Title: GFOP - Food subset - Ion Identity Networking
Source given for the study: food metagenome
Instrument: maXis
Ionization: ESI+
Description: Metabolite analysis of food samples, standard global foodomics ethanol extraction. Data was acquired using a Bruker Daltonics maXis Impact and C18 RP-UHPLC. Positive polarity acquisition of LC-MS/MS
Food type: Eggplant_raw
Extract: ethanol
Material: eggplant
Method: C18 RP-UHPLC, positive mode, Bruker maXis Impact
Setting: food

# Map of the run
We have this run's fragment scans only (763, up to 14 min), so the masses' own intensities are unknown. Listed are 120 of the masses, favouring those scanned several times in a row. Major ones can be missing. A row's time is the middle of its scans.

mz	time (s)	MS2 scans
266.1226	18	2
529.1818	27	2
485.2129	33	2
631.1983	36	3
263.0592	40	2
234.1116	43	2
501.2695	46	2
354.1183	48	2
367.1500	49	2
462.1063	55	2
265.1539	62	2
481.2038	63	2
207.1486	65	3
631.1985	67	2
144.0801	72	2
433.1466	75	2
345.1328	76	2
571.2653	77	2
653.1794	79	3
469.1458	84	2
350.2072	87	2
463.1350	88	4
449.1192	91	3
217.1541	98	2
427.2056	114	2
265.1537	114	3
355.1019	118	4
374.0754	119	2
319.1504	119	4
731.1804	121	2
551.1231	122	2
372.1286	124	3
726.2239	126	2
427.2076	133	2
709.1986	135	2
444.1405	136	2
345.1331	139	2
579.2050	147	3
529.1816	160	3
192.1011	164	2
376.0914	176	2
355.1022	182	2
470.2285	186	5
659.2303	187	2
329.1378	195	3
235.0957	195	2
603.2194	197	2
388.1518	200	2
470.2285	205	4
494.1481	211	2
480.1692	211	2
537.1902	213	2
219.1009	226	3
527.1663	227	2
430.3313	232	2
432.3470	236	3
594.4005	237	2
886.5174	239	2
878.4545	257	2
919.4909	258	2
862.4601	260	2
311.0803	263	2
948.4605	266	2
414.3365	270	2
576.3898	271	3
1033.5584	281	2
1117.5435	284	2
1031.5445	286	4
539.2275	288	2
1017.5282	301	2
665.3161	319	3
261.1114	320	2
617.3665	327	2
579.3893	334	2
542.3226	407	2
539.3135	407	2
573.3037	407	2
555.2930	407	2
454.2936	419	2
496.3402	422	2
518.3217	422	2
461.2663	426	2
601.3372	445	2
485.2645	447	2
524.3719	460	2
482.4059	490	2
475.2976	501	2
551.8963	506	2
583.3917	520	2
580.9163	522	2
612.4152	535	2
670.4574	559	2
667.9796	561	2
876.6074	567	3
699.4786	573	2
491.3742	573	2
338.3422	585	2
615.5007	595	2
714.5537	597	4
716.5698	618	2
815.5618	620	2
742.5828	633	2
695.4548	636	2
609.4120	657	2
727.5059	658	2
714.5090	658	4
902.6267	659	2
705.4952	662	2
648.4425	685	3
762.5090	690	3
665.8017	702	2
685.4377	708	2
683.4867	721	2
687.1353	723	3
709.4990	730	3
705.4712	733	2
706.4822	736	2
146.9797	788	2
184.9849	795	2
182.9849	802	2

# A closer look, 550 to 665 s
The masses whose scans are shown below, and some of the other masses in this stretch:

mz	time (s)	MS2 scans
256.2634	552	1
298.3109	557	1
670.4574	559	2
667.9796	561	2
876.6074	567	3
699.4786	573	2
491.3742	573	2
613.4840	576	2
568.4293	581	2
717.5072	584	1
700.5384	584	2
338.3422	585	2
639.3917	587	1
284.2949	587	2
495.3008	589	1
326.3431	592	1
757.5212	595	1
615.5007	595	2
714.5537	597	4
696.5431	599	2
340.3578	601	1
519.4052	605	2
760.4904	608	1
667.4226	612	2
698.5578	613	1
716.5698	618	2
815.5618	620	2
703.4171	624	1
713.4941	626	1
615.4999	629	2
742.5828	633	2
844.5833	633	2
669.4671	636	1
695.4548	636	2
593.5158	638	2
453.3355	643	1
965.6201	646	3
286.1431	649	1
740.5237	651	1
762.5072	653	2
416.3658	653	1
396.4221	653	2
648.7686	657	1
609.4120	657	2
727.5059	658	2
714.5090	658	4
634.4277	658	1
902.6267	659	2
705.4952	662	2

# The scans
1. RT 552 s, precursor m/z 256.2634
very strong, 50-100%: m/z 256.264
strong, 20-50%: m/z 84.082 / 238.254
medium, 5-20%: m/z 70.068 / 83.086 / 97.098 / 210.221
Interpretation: Likely formula C16H33NO ([M+H]+, ion C16H34NO+).
Assigned peaks:
83.086 C6H11+ (loss of C10H23NO)
84.082 C5H10N+ (loss of C11H24O)
210.221 C14H28N+ (loss of C2H6O)
238.254 C16H32N+ (loss of H2O)
256.264 C16H34NO+ (precursor)

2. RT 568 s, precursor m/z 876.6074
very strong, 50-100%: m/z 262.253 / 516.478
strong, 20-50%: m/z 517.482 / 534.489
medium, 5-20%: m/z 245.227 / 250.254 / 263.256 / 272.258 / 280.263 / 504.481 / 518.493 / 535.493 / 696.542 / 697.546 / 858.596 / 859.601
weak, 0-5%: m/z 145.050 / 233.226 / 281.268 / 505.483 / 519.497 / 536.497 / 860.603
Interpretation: A weak lead: Hex2Cer 34:2;O3, C46H85NO14, [M+H]+.
Assigned peaks:
145.050 C6H9O4+
233.226 C17H29+
245.227 C18H29+
250.254 C17H32N+
262.253 C18H32N+
272.258 C16H34NO2+
280.263 C18H34NO+
504.481 C33H62NO2+
516.478 C34H62NO2+
518.493 C34H64NO2+
534.489 C34H64NO3+
696.542 C40H74NO8+ (loss of C6H12O6)
858.596 C46H84NO13+ (loss of H2O)

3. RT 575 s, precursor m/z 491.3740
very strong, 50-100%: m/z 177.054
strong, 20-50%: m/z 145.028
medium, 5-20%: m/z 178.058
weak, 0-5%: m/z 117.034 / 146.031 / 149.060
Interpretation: Ion formula C30H51O5+; adduct and structure open. Likely class: Cinnamic acids and derivatives.
Assigned peaks:
145.028 C9H5O2+
177.054 C10H9O3+

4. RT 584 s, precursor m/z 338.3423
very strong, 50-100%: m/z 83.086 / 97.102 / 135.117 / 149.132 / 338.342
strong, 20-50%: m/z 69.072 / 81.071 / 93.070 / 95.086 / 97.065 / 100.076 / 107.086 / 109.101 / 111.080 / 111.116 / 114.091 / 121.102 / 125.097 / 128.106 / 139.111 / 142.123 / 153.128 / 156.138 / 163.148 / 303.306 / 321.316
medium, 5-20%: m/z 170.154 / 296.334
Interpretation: A weak lead: FA 22:1 amide, C22H43NO, [M+H]+.
Assigned peaks:
81.071 C6H9+
83.086 C6H11+
93.070 C7H9+
95.086 C7H11+
97.065 C6H9O+
97.102 C7H13+
100.076 C5H10NO+
107.086 C8H11+
109.101 C8H13+
111.080 C7H11O+
111.116 C8H15+
114.091 C6H12NO+
121.102 C9H13+
125.097 C8H13O+
128.106 C7H14NO+
135.117 C10H15+
139.111 C9H15O+ (loss of C13H29N)
142.123 C8H16NO+ (loss of C14H28)
149.132 C11H17+
153.128 C10H17O+ (loss of C12H27N)
156.138 C9H18NO+ (loss of C13H26)
163.148 C12H19+
170.154 C10H20NO+ (loss of C12H24)
296.334 C20H42N+ (loss of C2H2O)
303.306 C22H39+ (loss of H2O + NH3)
321.316 C22H41O+ (loss of NH3)
338.342 C22H44NO+ (precursor)

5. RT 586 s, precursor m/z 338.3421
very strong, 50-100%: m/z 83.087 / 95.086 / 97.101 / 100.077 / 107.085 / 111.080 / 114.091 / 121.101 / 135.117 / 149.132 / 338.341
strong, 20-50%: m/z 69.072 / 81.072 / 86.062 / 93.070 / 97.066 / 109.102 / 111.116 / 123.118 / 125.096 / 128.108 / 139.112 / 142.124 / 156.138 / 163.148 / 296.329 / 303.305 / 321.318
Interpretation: Likely formula C22H43NO ([M+H]+, ion C22H44NO+). Likely class: Fatty Acyls.
Assigned peaks:
69.072 C5H9+
81.072 C6H9+
83.087 C6H11+
86.062 C4H8NO+
93.070 C7H9+
95.086 C7H11+
97.066 C6H9O+
97.101 C7H13+
100.077 C5H10NO+
107.085 C8H11+
109.102 C8H13+
111.080 C7H11O+
111.116 C8H15+
114.091 C6H12NO+
121.101 C9H13+
123.118 C9H15+
125.096 C8H13O+
128.108 C7H14NO+
135.117 C10H15+
139.112 C9H15O+ (loss of C13H29N)
142.124 C8H16NO+ (loss of C14H28)
149.132 C11H17+
156.138 C9H18NO+ (loss of C13H26)
163.148 C12H19+
296.329 C20H42N+ (loss of C2H2O)
303.305 C22H39+ (loss of H2O + NH3)
321.318 C22H41O+ (loss of NH3)
338.341 C22H44NO+ (precursor)

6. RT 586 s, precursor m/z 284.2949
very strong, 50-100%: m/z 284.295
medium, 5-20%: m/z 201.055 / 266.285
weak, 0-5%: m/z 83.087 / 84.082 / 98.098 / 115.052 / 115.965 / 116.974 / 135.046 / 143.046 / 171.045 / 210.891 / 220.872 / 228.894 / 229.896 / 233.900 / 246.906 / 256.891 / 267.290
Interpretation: Likely formula C18H37NO ([M+H]+, ion C18H38NO+).

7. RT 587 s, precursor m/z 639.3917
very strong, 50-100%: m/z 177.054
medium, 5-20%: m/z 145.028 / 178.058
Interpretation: Best ion formula, uncertain: C38H55O8+.
Assigned peaks:
145.028 C9H5O2+
177.054 C10H9O3+

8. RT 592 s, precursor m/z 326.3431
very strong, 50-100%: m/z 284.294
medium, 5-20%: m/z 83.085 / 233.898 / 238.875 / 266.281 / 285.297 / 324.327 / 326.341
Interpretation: Best ion formula, uncertain: C21H44NO+.
Assigned peaks:
83.085 C6H11+
266.281 C18H36N+ (loss of C3H8O)
284.294 C18H38NO+ (loss of C3H6)
326.341 C21H44NO+ (precursor)
Candidates for C21H43NO [M+H]+, with the chance of each:
N-propan-2-yloctadecanamide, CCCCCCCCCCCCCCCCCC(=O)NC(C)C 8%
16-methyl-N-propan-2-ylheptadecanamide, CC(C)CCCCCCCCCCCCCCC(=O)NC(C)C 4%
something else 88%

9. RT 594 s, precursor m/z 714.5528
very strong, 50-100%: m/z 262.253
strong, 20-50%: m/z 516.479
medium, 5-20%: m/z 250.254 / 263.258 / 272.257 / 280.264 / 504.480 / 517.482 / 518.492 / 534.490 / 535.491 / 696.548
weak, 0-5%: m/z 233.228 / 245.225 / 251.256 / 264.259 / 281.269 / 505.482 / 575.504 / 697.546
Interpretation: A weak lead: HexCer 34:2;O3, C40H75NO9, [M+H]+.
Assigned peaks:
233.228 C17H29+
250.254 C17H32N+
262.253 C18H32N+
272.257 C16H34NO2+
280.264 C18H34NO+
504.480 C33H62NO2+
516.479 C34H62NO2+ (loss of C6H14O7)
518.492 C34H64NO2+ (loss of C6H12O7)
534.490 C34H64NO3+ (loss of C6H12O6)
535.491 C38H63O+
575.504 C37H67O4+ (loss of C3H9NO5)

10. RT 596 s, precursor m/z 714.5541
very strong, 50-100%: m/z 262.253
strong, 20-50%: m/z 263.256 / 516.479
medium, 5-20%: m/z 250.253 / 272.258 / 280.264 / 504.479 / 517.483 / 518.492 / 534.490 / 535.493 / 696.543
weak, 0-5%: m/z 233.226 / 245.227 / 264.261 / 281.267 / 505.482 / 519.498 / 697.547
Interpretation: A weak lead: HexCer 34:2;O3, C40H75NO9, [M+H]+.
Assigned peaks:
233.226 C17H29+
250.253 C17H32N+
262.253 C18H32N+
272.258 C16H34NO2+
280.264 C18H34NO+
504.479 C33H62NO2+
516.479 C34H62NO2+ (loss of C6H14O7)
518.492 C34H64NO2+ (loss of C6H12O7)
534.490 C34H64NO3+ (loss of C6H12O6)
696.543 C40H74NO8+ (loss of H2O)

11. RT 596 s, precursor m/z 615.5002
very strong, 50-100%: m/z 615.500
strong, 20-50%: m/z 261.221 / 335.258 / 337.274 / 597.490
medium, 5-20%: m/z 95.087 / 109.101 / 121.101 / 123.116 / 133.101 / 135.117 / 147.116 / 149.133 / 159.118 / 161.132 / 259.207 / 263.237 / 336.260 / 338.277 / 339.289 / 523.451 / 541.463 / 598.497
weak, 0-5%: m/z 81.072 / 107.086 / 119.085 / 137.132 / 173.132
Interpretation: Best ion formula, uncertain: C39H67O5+.
Assigned peaks:
95.087 C7H11+
107.086 C8H11+
109.101 C8H13+
119.085 C9H11+
121.101 C9H13+
123.116 C9H15+
133.101 C10H13+
135.117 C10H15+
137.132 C10H17+
147.116 C11H15+
149.133 C11H17+
159.118 C12H15+
161.132 C12H17+
173.132 C13H17+
259.207 C18H27O+
261.221 C18H29O+
263.237 C18H31O+
335.258 C21H35O3+
337.274 C21H37O3+
339.289 C21H39O3+
523.451 C36H59O2+ (loss of C3H8O3)
541.463 C36H61O3+ (loss of C3H6O2)
597.490 C39H65O4+ (loss of H2O)
615.500 C39H67O5+ (precursor)

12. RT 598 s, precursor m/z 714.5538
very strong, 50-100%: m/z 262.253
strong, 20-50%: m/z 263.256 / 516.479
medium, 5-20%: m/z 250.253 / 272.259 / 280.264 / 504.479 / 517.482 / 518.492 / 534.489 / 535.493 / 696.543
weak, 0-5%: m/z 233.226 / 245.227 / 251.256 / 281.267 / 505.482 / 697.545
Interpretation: A weak lead: HexCer 34:2;O3, C40H75NO9, [M+H]+.
Assigned peaks:
233.226 C17H29+
250.253 C17H32N+
262.253 C18H32N+
272.259 C16H34NO2+
280.264 C18H34NO+
504.479 C33H62NO2+
516.479 C34H62NO2+ (loss of C6H14O7)
518.492 C34H64NO2+ (loss of C6H12O7)
534.489 C34H64NO3+ (loss of C6H12O6)
696.543 C40H74NO8+ (loss of H2O)

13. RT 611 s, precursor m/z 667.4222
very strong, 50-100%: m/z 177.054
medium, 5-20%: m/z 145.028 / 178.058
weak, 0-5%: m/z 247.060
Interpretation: Best ion formula, uncertain: C40H59O8+.
Assigned peaks:
145.028 C9H5O2+
177.054 C10H9O3+

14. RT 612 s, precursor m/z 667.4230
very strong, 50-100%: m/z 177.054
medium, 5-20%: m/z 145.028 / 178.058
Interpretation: Best ion formula, uncertain: C40H59O8+.
Assigned peaks:
145.028 C9H5O2+
177.054 C10H9O3+

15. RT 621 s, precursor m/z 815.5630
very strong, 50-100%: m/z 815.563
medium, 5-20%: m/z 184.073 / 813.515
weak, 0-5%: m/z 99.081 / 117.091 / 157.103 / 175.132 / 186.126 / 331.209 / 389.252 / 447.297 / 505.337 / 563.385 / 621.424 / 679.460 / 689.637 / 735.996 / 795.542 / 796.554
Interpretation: Best ion formula, uncertain: C45H81N2NaO7P+. Another ion of the same compound would help confirm this.
Assigned peaks:
99.081 C6H11O+
117.091 C6H13O2+
175.132 C9H19O3+
815.563 C45H81N2NaO7P+ (precursor)

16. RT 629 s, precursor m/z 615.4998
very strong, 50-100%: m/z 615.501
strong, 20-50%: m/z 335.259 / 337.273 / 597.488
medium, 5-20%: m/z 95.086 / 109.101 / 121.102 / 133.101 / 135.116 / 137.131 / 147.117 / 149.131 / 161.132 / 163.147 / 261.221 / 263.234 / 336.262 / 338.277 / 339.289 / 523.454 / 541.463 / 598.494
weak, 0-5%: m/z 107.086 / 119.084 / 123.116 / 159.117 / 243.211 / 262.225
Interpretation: Best ion formula, uncertain: C39H67O5+.
Assigned peaks:
95.086 C7H11+
107.086 C8H11+
109.101 C8H13+
119.084 C9H11+
121.102 C9H13+
123.116 C9H15+
133.101 C10H13+
135.116 C10H15+
137.131 C10H17+
147.117 C11H15+
149.131 C11H17+
159.117 C12H15+
161.132 C12H17+
163.147 C12H19+
243.211 C18H27+
261.221 C18H29O+
263.234 C18H31O+
335.259 C21H35O3+
337.273 C21H37O3+
339.289 C21H39O3+
523.454 C36H59O2+ (loss of C3H8O3)
541.463 C36H61O3+ (loss of C3H6O2)
597.488 C39H65O4+ (loss of H2O)
615.501 C39H67O5+ (precursor)

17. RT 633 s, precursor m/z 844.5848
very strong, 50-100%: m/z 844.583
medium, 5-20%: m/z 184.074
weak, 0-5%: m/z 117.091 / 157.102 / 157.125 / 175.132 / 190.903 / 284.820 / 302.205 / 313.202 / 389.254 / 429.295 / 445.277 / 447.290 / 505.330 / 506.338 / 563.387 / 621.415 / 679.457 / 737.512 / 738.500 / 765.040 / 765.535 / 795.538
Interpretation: Best ion formula, uncertain: C49H83NO8P+. This scan alone may not settle the call.
Assigned peaks:
117.091 C6H13O2+
157.102 C12H13+
175.132 C9H19O3+
313.202 C17H29O5+
506.338 C29H49NO4P+
737.512 C42H74O8P+ (loss of C7H9N)
795.538 C48H76O7P+
844.583 C49H83NO8P+ (precursor)

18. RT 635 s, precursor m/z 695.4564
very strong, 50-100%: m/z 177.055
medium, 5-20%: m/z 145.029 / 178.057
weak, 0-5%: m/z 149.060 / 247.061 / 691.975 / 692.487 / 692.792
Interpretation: Best ion formula, uncertain: C42H63O8+.
Assigned peaks:
145.029 C9H5O2+
177.055 C10H9O3+
Candidates for C42H62O8 [M+H]+, with the chance of each:
COc1cc(C=CC(=O)OCCCCCCCCCCCCCCCCCCCCCCOC(=O)C=Cc2ccc(O)c(OC)c2)ccc1O 19%
CCCCCCCCCCCCCCCCCCCCCC(OC(=O)C=Cc1ccc(O)c(OC)c1)OC(=O)C=Cc1ccc(O)c(OC)c1 5%
something else 76%

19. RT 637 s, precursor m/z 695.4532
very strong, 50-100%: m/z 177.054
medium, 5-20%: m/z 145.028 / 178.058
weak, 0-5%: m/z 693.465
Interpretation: Best ion formula, uncertain: C42H63O8+.
Assigned peaks:
145.028 C9H5O2+
177.054 C10H9O3+
Candidates for C42H62O8 [M+H]+, with the chance of each:
COc1cc(C=CC(=O)OCCCCCCCCCCCCCCCCCCCCCCOC(=O)C=Cc2ccc(O)c(OC)c2)ccc1O 19%
CCCCCCCCCCCCCCCCCCCCCC(OC(=O)C=Cc1ccc(O)c(OC)c1)OC(=O)C=Cc1ccc(O)c(OC)c1 5%
something else 76%

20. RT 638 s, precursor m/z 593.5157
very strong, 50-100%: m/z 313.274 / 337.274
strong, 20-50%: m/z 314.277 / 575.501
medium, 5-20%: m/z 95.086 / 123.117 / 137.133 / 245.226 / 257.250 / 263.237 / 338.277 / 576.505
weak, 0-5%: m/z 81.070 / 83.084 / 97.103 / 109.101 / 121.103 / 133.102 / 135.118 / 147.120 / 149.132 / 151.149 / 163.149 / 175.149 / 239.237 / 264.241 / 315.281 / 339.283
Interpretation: Best ion formula, uncertain: C37H69O5+.
Assigned peaks:
81.070 C6H9+
95.086 C7H11+
123.117 C9H15+
137.133 C10H17+
239.237 C16H31O+
245.226 C18H29+
257.250 C16H33O2+
263.237 C18H31O+
313.274 C19H37O3+
337.274 C21H37O3+
575.501 C37H67O4+ (loss of H2O)

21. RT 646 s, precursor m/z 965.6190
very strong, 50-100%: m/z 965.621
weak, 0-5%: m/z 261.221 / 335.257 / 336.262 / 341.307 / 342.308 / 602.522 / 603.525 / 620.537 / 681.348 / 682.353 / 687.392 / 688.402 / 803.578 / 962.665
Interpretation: Best ion formula, uncertain: C50H95O13P2+. This scan alone may not settle the call.
Assigned peaks:
261.221 C18H29O+
335.257 C21H35O3+
341.307 C21H41O3+
681.348 C32H59O11P2+
965.621 C50H95O13P2+ (precursor)
Candidates for C50H94O13P2 [M+H]+, with the chance of each:
CCC=CCC=CCC=CCCCCCCCC(=O)OCC(COP(=O)(O)OCC(O)COP(=O)(O)O)OC(=O)CCCCCCCCCCCCCCCCCCCCCCCCC 10%
CCCCCC=CCC=CCC=CCCCCC(=O)OCC(COP(=O)(O)OCC(O)COP(=O)(O)O)OC(=O)CCCCCCCCCCCCCCCCCCCCCCCCC 5%
CCCCCC=CCC=CCC=CCCCCC(=O)OC(COC(=O)CCCCCCCCCCCCCCCCCCCCCCCCC)COP(=O)(O)OCC(O)COP(=O)(O)O 5%
something else 80%

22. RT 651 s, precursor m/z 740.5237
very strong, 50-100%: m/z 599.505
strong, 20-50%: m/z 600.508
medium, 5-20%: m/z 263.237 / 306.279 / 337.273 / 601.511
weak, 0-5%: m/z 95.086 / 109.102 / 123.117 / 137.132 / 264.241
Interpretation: Level 3: PE 36:4 | C41H74NO8P | [M+H]+.
Assigned peaks:
123.117 C9H15+
263.237 C18H31O+
306.279 C20H36NO+
337.273 C21H37O3+
599.505 C39H67O4+ (loss of C2H8NO4P)

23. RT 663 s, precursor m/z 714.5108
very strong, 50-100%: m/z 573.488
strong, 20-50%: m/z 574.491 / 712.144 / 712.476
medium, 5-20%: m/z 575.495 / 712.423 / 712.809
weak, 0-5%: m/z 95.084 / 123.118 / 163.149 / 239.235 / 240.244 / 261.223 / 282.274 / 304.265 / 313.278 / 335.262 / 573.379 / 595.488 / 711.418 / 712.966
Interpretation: Best ion formula, uncertain: C39H73NO8P+. Another ion of the same compound would help confirm this.
Assigned peaks:
95.084 C7H11+
304.265 C20H34NO+
573.488 C37H65O4+ (loss of C2H8NO4P)

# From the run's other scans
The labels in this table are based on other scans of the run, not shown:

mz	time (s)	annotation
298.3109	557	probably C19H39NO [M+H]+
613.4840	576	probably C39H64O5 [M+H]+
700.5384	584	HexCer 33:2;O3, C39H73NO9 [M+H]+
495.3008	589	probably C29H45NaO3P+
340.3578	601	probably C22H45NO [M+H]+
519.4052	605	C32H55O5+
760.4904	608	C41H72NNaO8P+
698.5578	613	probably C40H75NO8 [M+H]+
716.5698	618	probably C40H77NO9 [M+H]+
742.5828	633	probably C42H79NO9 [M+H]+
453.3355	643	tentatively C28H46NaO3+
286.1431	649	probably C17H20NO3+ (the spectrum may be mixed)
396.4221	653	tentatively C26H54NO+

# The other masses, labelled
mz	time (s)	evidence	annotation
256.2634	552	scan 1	probably C16H33NO [M+H]+
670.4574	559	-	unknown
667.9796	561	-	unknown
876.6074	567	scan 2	tentatively Hex2Cer 34:2;O3, C46H85NO14 [M+H]+
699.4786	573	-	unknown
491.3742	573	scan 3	C30H51O5+
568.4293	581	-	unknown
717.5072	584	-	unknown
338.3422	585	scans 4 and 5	tentatively FA 22:1 amide, C22H43NO [M+H]+, usually a lab contaminant
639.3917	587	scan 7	tentatively C38H55O8+
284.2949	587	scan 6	probably C18H37NO [M+H]+
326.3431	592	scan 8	tentatively C21H44NO+
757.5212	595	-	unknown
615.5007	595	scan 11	tentatively C39H67O5+
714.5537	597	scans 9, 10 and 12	tentatively HexCer 34:2;O3, C40H75NO9 [M+H]+
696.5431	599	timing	probably [M+H-H2O]+ of the molecule that gives 714.5537 (tentatively HexCer 34:2;O3)
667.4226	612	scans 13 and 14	tentatively C40H59O8+
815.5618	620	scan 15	tentatively C45H81N2NaO7P+
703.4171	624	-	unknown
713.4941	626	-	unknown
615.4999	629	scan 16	tentatively C39H67O5+
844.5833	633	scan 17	tentatively C49H83NO8P+
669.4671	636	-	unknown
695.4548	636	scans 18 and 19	tentatively C42H63O8+
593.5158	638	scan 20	tentatively C37H69O5+
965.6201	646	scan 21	tentatively C50H95O13P2+
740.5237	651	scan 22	PE 36:4, C41H74NO8P [M+H]+
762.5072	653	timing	probably [M+Na]+ of the molecule that gives 740.5237 (PE 36:4)
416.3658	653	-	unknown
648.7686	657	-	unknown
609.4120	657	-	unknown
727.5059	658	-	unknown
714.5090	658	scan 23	tentatively C39H73NO8P+
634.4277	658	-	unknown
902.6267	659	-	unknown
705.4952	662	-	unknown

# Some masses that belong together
- At 597 s, 2 masses probably come from one molecule, tentatively HexCer 34:2;O3 (C40H75NO9): 714.5537 [M+H]+ and 696.5431 [M+H-H2O]+.
- At 651 s, 2 masses probably come from one molecule, PE 36:4 (C41H74NO8P): 740.5237 [M+H]+ and 762.5072 [M+Na]+.